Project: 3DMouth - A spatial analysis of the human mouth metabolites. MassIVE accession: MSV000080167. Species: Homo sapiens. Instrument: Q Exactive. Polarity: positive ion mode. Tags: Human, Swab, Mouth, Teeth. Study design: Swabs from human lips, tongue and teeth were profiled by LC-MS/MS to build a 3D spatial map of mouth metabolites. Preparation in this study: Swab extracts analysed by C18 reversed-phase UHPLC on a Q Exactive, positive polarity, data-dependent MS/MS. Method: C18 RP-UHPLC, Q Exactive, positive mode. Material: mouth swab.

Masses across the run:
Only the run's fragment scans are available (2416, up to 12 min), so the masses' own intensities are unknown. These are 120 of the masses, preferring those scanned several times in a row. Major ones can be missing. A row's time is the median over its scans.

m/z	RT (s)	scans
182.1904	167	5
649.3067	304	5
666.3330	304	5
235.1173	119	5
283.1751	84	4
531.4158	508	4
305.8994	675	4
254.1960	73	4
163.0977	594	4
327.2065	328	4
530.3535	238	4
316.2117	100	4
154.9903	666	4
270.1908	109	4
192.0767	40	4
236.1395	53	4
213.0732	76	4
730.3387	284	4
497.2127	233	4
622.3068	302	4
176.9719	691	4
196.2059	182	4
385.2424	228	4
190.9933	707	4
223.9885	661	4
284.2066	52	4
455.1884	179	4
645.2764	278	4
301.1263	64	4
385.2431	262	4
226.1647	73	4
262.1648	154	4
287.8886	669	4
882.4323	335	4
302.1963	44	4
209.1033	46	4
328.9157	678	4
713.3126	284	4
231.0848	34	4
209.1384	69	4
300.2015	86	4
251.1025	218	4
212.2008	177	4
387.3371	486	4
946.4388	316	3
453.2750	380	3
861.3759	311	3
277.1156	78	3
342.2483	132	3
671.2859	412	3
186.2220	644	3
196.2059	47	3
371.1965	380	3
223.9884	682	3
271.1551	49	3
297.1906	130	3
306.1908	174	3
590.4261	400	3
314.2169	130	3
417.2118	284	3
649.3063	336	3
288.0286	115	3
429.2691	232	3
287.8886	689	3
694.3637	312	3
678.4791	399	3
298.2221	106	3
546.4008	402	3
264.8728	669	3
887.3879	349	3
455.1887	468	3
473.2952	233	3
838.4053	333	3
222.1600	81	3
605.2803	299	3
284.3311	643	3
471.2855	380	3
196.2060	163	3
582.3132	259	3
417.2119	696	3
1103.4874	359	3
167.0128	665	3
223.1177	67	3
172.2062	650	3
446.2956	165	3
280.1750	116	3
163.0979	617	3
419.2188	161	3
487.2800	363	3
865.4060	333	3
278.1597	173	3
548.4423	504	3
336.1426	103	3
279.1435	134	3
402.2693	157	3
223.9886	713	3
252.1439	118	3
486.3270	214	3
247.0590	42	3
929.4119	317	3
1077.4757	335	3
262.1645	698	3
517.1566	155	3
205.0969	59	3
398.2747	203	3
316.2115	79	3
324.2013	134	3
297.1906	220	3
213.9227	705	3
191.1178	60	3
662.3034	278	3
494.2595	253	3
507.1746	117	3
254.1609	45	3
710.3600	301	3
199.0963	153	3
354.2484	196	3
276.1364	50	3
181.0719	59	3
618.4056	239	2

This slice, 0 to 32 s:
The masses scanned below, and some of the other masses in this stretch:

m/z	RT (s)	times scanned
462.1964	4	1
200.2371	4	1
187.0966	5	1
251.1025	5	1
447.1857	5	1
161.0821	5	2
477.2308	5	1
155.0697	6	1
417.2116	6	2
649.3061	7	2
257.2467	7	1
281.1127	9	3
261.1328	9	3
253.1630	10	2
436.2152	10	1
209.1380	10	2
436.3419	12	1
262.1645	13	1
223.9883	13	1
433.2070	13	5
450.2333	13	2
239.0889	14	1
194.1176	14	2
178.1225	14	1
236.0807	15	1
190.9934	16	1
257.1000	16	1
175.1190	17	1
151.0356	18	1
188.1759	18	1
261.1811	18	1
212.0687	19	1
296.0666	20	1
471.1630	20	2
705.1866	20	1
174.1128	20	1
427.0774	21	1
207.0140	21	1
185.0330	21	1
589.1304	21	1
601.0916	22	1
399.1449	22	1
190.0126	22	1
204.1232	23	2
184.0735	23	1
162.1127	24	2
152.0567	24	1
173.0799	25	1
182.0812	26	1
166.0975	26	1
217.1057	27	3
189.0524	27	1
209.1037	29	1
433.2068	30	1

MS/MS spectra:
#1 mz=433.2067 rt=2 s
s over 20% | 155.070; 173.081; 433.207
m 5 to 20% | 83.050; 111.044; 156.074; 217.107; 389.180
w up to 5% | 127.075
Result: [M+H]+ of C20H32O10; best candidate, uncertain: 1,4,7,14,17,20-hexaoxacyclohexacosane-8,13,21,26-tetrone, O=C1CCCCC(=O)OCCOCCOC(=O)CCCCC(=O)OCCOCCO1. (p = 0.67).
Annotated peaks:
83.050 = C5H7O+
111.044 = C6H7O2+
127.075 = C7H11O2+
217.107 = C10H17O5+
389.180 = C18H29O9+ (C2H4O lost)
433.207 = C20H33O10+ precursor
Candidates for C20H32O10 [M+H]+, with the chance of each:
0.67 1,4,7,14,17,20-hexaoxacyclohexacosane-8,13,21,26-tetrone, O=C1CCCCC(=O)OCCOCCOC(=O)CCCCC(=O)OCCOCCO1
0.33 something else

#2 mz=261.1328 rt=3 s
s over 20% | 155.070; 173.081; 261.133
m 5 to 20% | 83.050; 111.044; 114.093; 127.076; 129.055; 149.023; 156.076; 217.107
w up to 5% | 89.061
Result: Likely magnesium adduct ion: MgC12H19N3O2+. (p = 0.65)

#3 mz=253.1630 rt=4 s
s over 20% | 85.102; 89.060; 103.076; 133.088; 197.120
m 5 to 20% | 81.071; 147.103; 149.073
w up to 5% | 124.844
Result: [M+H]+ of C11H24O6, probably 2,5,8,11,14-Pentaoxahexadecan-16-ol, COCCOCCOCCOCCOCCO. (p = 0.86).
Annotated peaks:
81.071 = C6H9+
85.102 = C6H13+
89.060 = C4H9O2+
103.076 = C5H11O2+ (*CCOCCOC)
147.103 = C7H15O3+ (*CCOCCOCCOC)
Candidates for C11H24O6 [M+H]+, with the chance of each:
0.86 2,5,8,11,14-Pentaoxahexadecan-16-ol, COCCOCCOCCOCCOCCO
0.14 something else

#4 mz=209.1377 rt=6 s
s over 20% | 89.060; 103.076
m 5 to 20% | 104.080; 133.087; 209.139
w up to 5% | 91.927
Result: [M+H]+ of C9H20O5, probably COCCOCCOCCOCCO. (p = 0.71).
Annotated peaks:
89.060 = C4H9O2+
103.076 = C5H11O2+ (*CCOCCOC)
209.139 = C9H21O5+ precursor
Candidates for C9H20O5 [M+H]+, with the chance of each:
0.71 COCCOCCOCCOCCO
0.29 something else

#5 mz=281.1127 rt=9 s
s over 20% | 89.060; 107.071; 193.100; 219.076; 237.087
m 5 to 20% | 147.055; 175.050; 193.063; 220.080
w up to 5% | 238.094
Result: Ranked ion formulas (unconfirmed): C13H17N2O5+ 0.73. The first would be C13H16N2O5 as [M+H]+. Under C13H17N2O5+: fragment formulas: 237.087 C11H13N2O4+, 219.076 C11H11N2O3+, 175.050 C9H7N2O2+, 147.055 C8H7N2O+, 107.071 C4H11O3+, 89.060 C4H9O2+.

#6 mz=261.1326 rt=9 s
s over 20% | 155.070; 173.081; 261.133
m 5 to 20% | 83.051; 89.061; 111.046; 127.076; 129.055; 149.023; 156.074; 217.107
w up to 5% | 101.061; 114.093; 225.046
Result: Likely magnesium adduct ion: MgC12H19N3O2+. (p = 0.65)

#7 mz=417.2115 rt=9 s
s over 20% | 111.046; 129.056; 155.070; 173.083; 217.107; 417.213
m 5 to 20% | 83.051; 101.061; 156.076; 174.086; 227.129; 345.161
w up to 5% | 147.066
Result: Tentative composition C20H33O9+. This scan alone may not settle the call. Much of the strong signal is not assigned to this ion.

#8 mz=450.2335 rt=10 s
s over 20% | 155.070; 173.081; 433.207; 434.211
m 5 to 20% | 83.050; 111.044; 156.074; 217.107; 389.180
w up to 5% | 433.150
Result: [M+NH4]+ of C20H32O10, probably 1,4,7,14,17,20-hexaoxacyclohexacosane-8,13,21,26-tetrone, O=C1CCCCC(=O)OCCOCCOC(=O)CCCCC(=O)OCCOCCO1. (p = 0.74).
Annotated peaks:
83.050 = C5H7O+
111.044 = C6H7O2+
217.107 = C10H17O5+
389.180 = C18H29O9+ (C2H7NO lost)
433.207 = C20H33O10+ (NH3 lost)
Candidates for C20H32O10 [M+NH4]+, with the chance of each:
0.74 1,4,7,14,17,20-hexaoxacyclohexacosane-8,13,21,26-tetrone, O=C1CCCCC(=O)OCCOCCOC(=O)CCCCC(=O)OCCOCCO1
0.26 something else

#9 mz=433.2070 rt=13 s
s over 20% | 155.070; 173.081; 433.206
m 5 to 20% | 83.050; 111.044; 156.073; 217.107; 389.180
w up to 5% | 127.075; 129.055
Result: [M+H]+ of C20H32O10; best candidate, uncertain: 1,4,7,14,17,20-hexaoxacyclohexacosane-8,13,21,26-tetrone, O=C1CCCCC(=O)OCCOCCOC(=O)CCCCC(=O)OCCOCCO1. (p = 0.67). Likely class: Carboxylic acids and derivatives.
Annotated peaks:
83.050 = C5H7O+
111.044 = C6H7O2+
127.075 = C7H11O2+
129.055 = C6H9O3+
217.107 = C10H17O5+
389.180 = C18H29O9+ (C2H4O lost)
433.206 = C20H33O10+ precursor
Candidates for C20H32O10 [M+H]+, with the chance of each:
0.67 1,4,7,14,17,20-hexaoxacyclohexacosane-8,13,21,26-tetrone, O=C1CCCCC(=O)OCCOCCOC(=O)CCCCC(=O)OCCOCCO1
0.33 something else

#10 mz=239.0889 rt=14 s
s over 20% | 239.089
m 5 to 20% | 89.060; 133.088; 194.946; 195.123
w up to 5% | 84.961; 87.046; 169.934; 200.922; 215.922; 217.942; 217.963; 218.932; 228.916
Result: [M+Na]+ of C10H16O5; best candidate, uncertain: Lactone G (AA-DEG), O=C1CCCCC(=O)OCCOCCO1. Another ion of the same compound would help confirm this. (p = 0.58).
Annotated peaks:
89.060 = C4H9O2+
239.089 = C10H16NaO5+ precursor

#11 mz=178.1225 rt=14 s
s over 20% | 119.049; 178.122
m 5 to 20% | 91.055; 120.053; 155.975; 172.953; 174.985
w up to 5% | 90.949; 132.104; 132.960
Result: The ion is C11H16NO+. This scan alone may not settle the call. (p = 0.98).
Annotated peaks:
91.055 = C7H7+ (C4H9NO lost)
119.049 = C8H7O+ (C3H9N lost)
178.122 = C11H16NO+ precursor

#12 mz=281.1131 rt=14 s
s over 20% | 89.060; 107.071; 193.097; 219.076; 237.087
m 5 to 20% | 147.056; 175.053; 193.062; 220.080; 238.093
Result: Tentative composition C13H17N2O5+. This scan alone may not settle the call. (p = 0.67).
Annotated peaks:
89.060 = C4H9O2+
107.071 = C4H11O3+
147.056 = C8H7N2O+
193.062 = C9H9N2O3+ (C4H8O2 lost)
193.097 = C10H13N2O2+ (C3H4O3 lost)
219.076 = C11H11N2O3+ (C2H6O2 lost)
237.087 = C11H13N2O4+ (C2H4O lost)
Candidates for C13H18N2O6 [M+H-H2O]+, with the chance of each:
0.21 Cc1ccc(NC(=O)OCCO)cc1NC(=O)OCCO
0.79 something else

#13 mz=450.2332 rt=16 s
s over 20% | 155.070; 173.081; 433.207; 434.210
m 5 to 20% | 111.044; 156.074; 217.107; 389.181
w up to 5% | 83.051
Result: [M+NH4]+ of C20H32O10, probably 1,4,7,14,17,20-hexaoxacyclohexacosane-8,13,21,26-tetrone, O=C1CCCCC(=O)OCCOCCOC(=O)CCCCC(=O)OCCOCCO1. (p = 0.74).
Annotated peaks:
83.051 = C5H7O+
111.044 = C6H7O2+
217.107 = C10H17O5+
389.181 = C18H29O9+ (C2H7NO lost)
433.207 = C20H33O10+ (NH3 lost)
Candidates for C20H32O10 [M+NH4]+, with the chance of each:
0.74 1,4,7,14,17,20-hexaoxacyclohexacosane-8,13,21,26-tetrone, O=C1CCCCC(=O)OCCOCCOC(=O)CCCCC(=O)OCCOCCO1
0.26 something else

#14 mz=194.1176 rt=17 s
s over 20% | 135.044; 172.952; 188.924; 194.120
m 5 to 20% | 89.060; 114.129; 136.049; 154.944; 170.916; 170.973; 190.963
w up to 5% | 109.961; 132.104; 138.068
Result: Mass differences fit C3H9N to 135.044. Low-mass fragments fit 89.060 C4H9O2+. Commonly read as 89.060 (polyethylene glycol unit), though other structures fit.

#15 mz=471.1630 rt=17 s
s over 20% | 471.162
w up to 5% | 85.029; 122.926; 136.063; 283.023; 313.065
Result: Tentative composition C20H32KO10+. Another ion of the same compound would help confirm this.

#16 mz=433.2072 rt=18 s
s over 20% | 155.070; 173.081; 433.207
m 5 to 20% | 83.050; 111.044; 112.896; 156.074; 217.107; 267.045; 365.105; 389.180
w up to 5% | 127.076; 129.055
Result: [M+H]+ of C20H32O10; best candidate, uncertain: 1,4,7,14,17,20-hexaoxacyclohexacosane-8,13,21,26-tetrone, O=C1CCCCC(=O)OCCOCCOC(=O)CCCCC(=O)OCCOCCO1. (p = 0.66).
Annotated peaks:
83.050 = C5H7O+
111.044 = C6H7O2+
127.076 = C7H11O2+
129.055 = C6H9O3+
217.107 = C10H17O5+
389.180 = C18H29O9+ (C2H4O lost)
433.207 = C20H33O10+ precursor
Candidates for C20H32O10 [M+H]+, with the chance of each:
0.66 1,4,7,14,17,20-hexaoxacyclohexacosane-8,13,21,26-tetrone, O=C1CCCCC(=O)OCCOCCOC(=O)CCCCC(=O)OCCOCCO1
0.34 something else

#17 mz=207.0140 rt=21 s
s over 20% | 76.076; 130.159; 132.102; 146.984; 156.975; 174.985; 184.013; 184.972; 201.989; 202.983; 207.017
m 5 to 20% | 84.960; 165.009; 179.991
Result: No confident match or formula.

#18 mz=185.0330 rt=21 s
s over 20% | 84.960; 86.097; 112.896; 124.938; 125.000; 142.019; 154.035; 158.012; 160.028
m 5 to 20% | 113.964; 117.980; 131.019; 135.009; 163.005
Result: No confident match or formula.

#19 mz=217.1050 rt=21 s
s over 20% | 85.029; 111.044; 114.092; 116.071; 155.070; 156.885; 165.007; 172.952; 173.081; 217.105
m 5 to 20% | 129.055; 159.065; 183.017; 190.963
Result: Tentative composition C9H14N4NaO+. This scan alone may not settle the call.

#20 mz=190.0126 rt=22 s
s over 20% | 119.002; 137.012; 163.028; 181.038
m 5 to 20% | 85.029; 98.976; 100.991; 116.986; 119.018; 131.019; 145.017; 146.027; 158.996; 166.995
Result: Tentative composition C5H5KN5O+. Another ion of the same compound would help confirm this. Much of the strong signal is not assigned to this ion.

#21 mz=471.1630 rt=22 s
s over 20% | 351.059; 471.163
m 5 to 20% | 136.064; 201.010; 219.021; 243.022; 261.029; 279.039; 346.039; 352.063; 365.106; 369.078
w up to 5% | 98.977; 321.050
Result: Tentative composition C20H32KO10+. Another ion of the same compound would help confirm this.

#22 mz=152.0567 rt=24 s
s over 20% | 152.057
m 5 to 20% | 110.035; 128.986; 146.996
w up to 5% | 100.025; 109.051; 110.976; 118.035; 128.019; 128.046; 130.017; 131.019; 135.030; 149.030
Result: The ion is C5H6N5O+.

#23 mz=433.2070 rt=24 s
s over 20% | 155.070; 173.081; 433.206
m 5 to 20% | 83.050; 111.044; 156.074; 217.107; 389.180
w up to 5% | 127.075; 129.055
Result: [M+H]+ of C20H32O10; best candidate, uncertain: 1,4,7,14,17,20-hexaoxacyclohexacosane-8,13,21,26-tetrone, O=C1CCCCC(=O)OCCOCCOC(=O)CCCCC(=O)OCCOCCO1. (p = 0.67).
Annotated peaks:
83.050 = C5H7O+
111.044 = C6H7O2+
127.075 = C7H11O2+
129.055 = C6H9O3+
217.107 = C10H17O5+
389.180 = C18H29O9+ (C2H4O lost)
433.206 = C20H33O10+ precursor
Candidates for C20H32O10 [M+H]+, with the chance of each:
0.67 1,4,7,14,17,20-hexaoxacyclohexacosane-8,13,21,26-tetrone, O=C1CCCCC(=O)OCCOCCOC(=O)CCCCC(=O)OCCOCCO1
0.33 something else

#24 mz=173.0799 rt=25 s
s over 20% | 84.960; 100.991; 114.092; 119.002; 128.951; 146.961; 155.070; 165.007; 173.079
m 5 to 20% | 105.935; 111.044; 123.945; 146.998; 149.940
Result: No annotation.

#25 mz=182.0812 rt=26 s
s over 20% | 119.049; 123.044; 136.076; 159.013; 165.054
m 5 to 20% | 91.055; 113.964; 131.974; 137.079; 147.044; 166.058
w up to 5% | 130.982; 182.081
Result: [M+H]+ of C9H11NO3, probably Tyrosine, NC(Cc1ccc(O)cc1)C(=O)O. (p = 0.88).
Annotated peaks:
91.055 = C7H7+ benzyl/tropylium
119.049 = C8H7O+ (CH5NO2 lost)
123.044 = C7H7O2+ (C2H5NO lost)
136.076 = C8H10NO+ tyrosine immonium
147.044 = C9H7O2+ (H2O + NH3 lost)
165.054 = C9H9O3+ (NH3 lost)
182.081 = C9H12NO3+ precursor
Candidates for C9H11NO3 [M+H]+, with the chance of each:
0.88 Tyrosine, NC(Cc1ccc(O)cc1)C(=O)O
0.12 something else

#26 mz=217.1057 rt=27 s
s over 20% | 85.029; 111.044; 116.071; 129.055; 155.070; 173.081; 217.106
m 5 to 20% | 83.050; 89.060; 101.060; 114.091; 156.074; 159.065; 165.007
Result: Low-mass fragments fit 89.060 C4H9O2+, 85.029 C4H5O2+.

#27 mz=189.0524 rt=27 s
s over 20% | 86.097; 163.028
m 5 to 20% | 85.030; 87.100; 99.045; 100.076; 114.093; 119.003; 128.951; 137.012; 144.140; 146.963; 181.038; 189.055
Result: Low-mass fragments fit 85.030 C4H5O2+.

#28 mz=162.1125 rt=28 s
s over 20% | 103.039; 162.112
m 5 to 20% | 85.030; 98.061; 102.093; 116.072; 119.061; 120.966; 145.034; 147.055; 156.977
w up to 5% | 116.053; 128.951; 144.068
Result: The ion is C7H16NO3+. This scan alone may not settle the call.

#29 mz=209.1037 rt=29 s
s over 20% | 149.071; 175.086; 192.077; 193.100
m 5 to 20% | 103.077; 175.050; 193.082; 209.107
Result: Ion C9H13N4O2+, likely [M+H]+ of C9H12N4O2; structure open. (p = 0.71).
Annotated peaks:
103.077 = C5H11O2+
149.071 = C8H9N2O+ (CH4N2O lost)
192.077 = C9H10N3O2+ (NH3 lost)
Candidates for C9H12N4O2 [M+H]+, with the chance of each:
0.41 [3-(carbamoylamino)-4-methylphenyl]urea, Cc1ccc(NC(N)=O)cc1NC(N)=O
0.03 [3-(carbamoylamino)-2-methylphenyl]urea, Cc1c(NC(N)=O)cccc1NC(N)=O
0.56 something else

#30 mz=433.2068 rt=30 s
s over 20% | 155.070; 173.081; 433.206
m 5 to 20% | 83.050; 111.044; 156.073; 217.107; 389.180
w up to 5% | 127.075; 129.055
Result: [M+H]+ of C20H32O10; best candidate, uncertain: 1,4,7,14,17,20-hexaoxacyclohexacosane-8,13,21,26-tetrone, O=C1CCCCC(=O)OCCOCCOC(=O)CCCCC(=O)OCCOCCO1. (p = 0.67).
Annotated peaks:
83.050 = C5H7O+
111.044 = C6H7O2+
127.075 = C7H11O2+
129.055 = C6H9O3+
217.107 = C10H17O5+
389.180 = C18H29O9+ (C2H4O lost)
433.206 = C20H33O10+ precursor
Candidates for C20H32O10 [M+H]+, with the chance of each:
0.67 1,4,7,14,17,20-hexaoxacyclohexacosane-8,13,21,26-tetrone, O=C1CCCCC(=O)OCCOCCOC(=O)CCCCC(=O)OCCOCCO1
0.33 something else

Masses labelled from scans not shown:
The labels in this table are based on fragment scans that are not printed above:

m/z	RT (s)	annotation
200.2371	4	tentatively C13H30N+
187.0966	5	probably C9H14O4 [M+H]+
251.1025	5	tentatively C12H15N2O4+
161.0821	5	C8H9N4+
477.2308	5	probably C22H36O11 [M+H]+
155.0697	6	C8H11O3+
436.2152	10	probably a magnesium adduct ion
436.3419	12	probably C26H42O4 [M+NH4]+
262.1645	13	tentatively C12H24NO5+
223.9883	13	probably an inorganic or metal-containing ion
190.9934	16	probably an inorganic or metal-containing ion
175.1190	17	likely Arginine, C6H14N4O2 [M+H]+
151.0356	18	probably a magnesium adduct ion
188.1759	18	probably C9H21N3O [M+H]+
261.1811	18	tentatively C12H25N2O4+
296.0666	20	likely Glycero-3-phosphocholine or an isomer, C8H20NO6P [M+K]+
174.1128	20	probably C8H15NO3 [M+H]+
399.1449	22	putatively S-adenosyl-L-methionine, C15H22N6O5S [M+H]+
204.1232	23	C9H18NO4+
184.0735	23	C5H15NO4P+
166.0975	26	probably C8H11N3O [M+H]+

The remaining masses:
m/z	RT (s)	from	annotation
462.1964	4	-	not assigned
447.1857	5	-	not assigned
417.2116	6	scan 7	tentatively C20H33O9+ (the spectrum may be mixed)
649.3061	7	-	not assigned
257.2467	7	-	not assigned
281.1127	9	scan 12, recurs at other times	tentatively C13H17N2O5+ (perhaps background, or a peak's tail)
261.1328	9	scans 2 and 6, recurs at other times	probably a magnesium adduct ion (perhaps background, or a peak's tail)
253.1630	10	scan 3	likely 2,5,8,11,14-Pentaoxahexadecan-16-ol, C11H24O6 [M+H]+, usually a lab contaminant
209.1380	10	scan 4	likely COCCOCCOCCOCCO, C9H20O5 [M+H]+, usually a lab contaminant
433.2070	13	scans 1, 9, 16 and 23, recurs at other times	tentatively 1,4,7,14,17,20-hexaoxacyclohexacosane-8,13,21,26-tetrone, C20H32O10 [M+H]+, usually a lab contaminant (perhaps background, or a peak's tail)
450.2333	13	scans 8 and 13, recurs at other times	likely 1,4,7,14,17,20-hexaoxacyclohexacosane-8,13,21,26-tetrone, C20H32O10 [M+NH4]+, usually a lab contaminant (perhaps background, or a peak's tail)
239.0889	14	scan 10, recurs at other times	tentatively Lactone G (AA-DEG), C10H16O5 [M+Na]+, usually a lab contaminant (perhaps background, or a peak's tail)
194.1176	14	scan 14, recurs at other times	not assigned (perhaps background, or a peak's tail)
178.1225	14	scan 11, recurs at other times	probably C11H16NO+ (perhaps background, or a peak's tail)
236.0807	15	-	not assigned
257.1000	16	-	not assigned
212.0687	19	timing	probably [M+K]+ of the molecule that gives 174.1128 (C8H15NO3)
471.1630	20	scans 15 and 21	tentatively C20H32KO10+
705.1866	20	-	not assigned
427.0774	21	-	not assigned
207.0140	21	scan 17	not assigned
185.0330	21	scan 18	not assigned
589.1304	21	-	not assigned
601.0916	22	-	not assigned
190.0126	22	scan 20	tentatively C5H5KN5O+ (the spectrum may be mixed)
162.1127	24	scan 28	probably C7H16NO3+
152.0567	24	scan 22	probably C5H6N5O+
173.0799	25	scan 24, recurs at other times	not assigned (perhaps background, or a peak's tail)
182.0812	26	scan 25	likely Tyrosine, C9H11NO3 [M+H]+
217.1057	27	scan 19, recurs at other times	tentatively C9H14N4NaO+ (perhaps background, or a peak's tail)
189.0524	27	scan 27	not assigned
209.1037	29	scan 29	probably C9H12N4O2 [M+H]+
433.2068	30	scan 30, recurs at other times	tentatively 1,4,7,14,17,20-hexaoxacyclohexacosane-8,13,21,26-tetrone, C20H32O10 [M+H]+, usually a lab contaminant (perhaps background, or a peak's tail)

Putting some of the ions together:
- At 20 s, 2 masses probably come from one molecule, C8H15NO3: 174.1128 [M+H]+ and 212.0687 [M+K]+.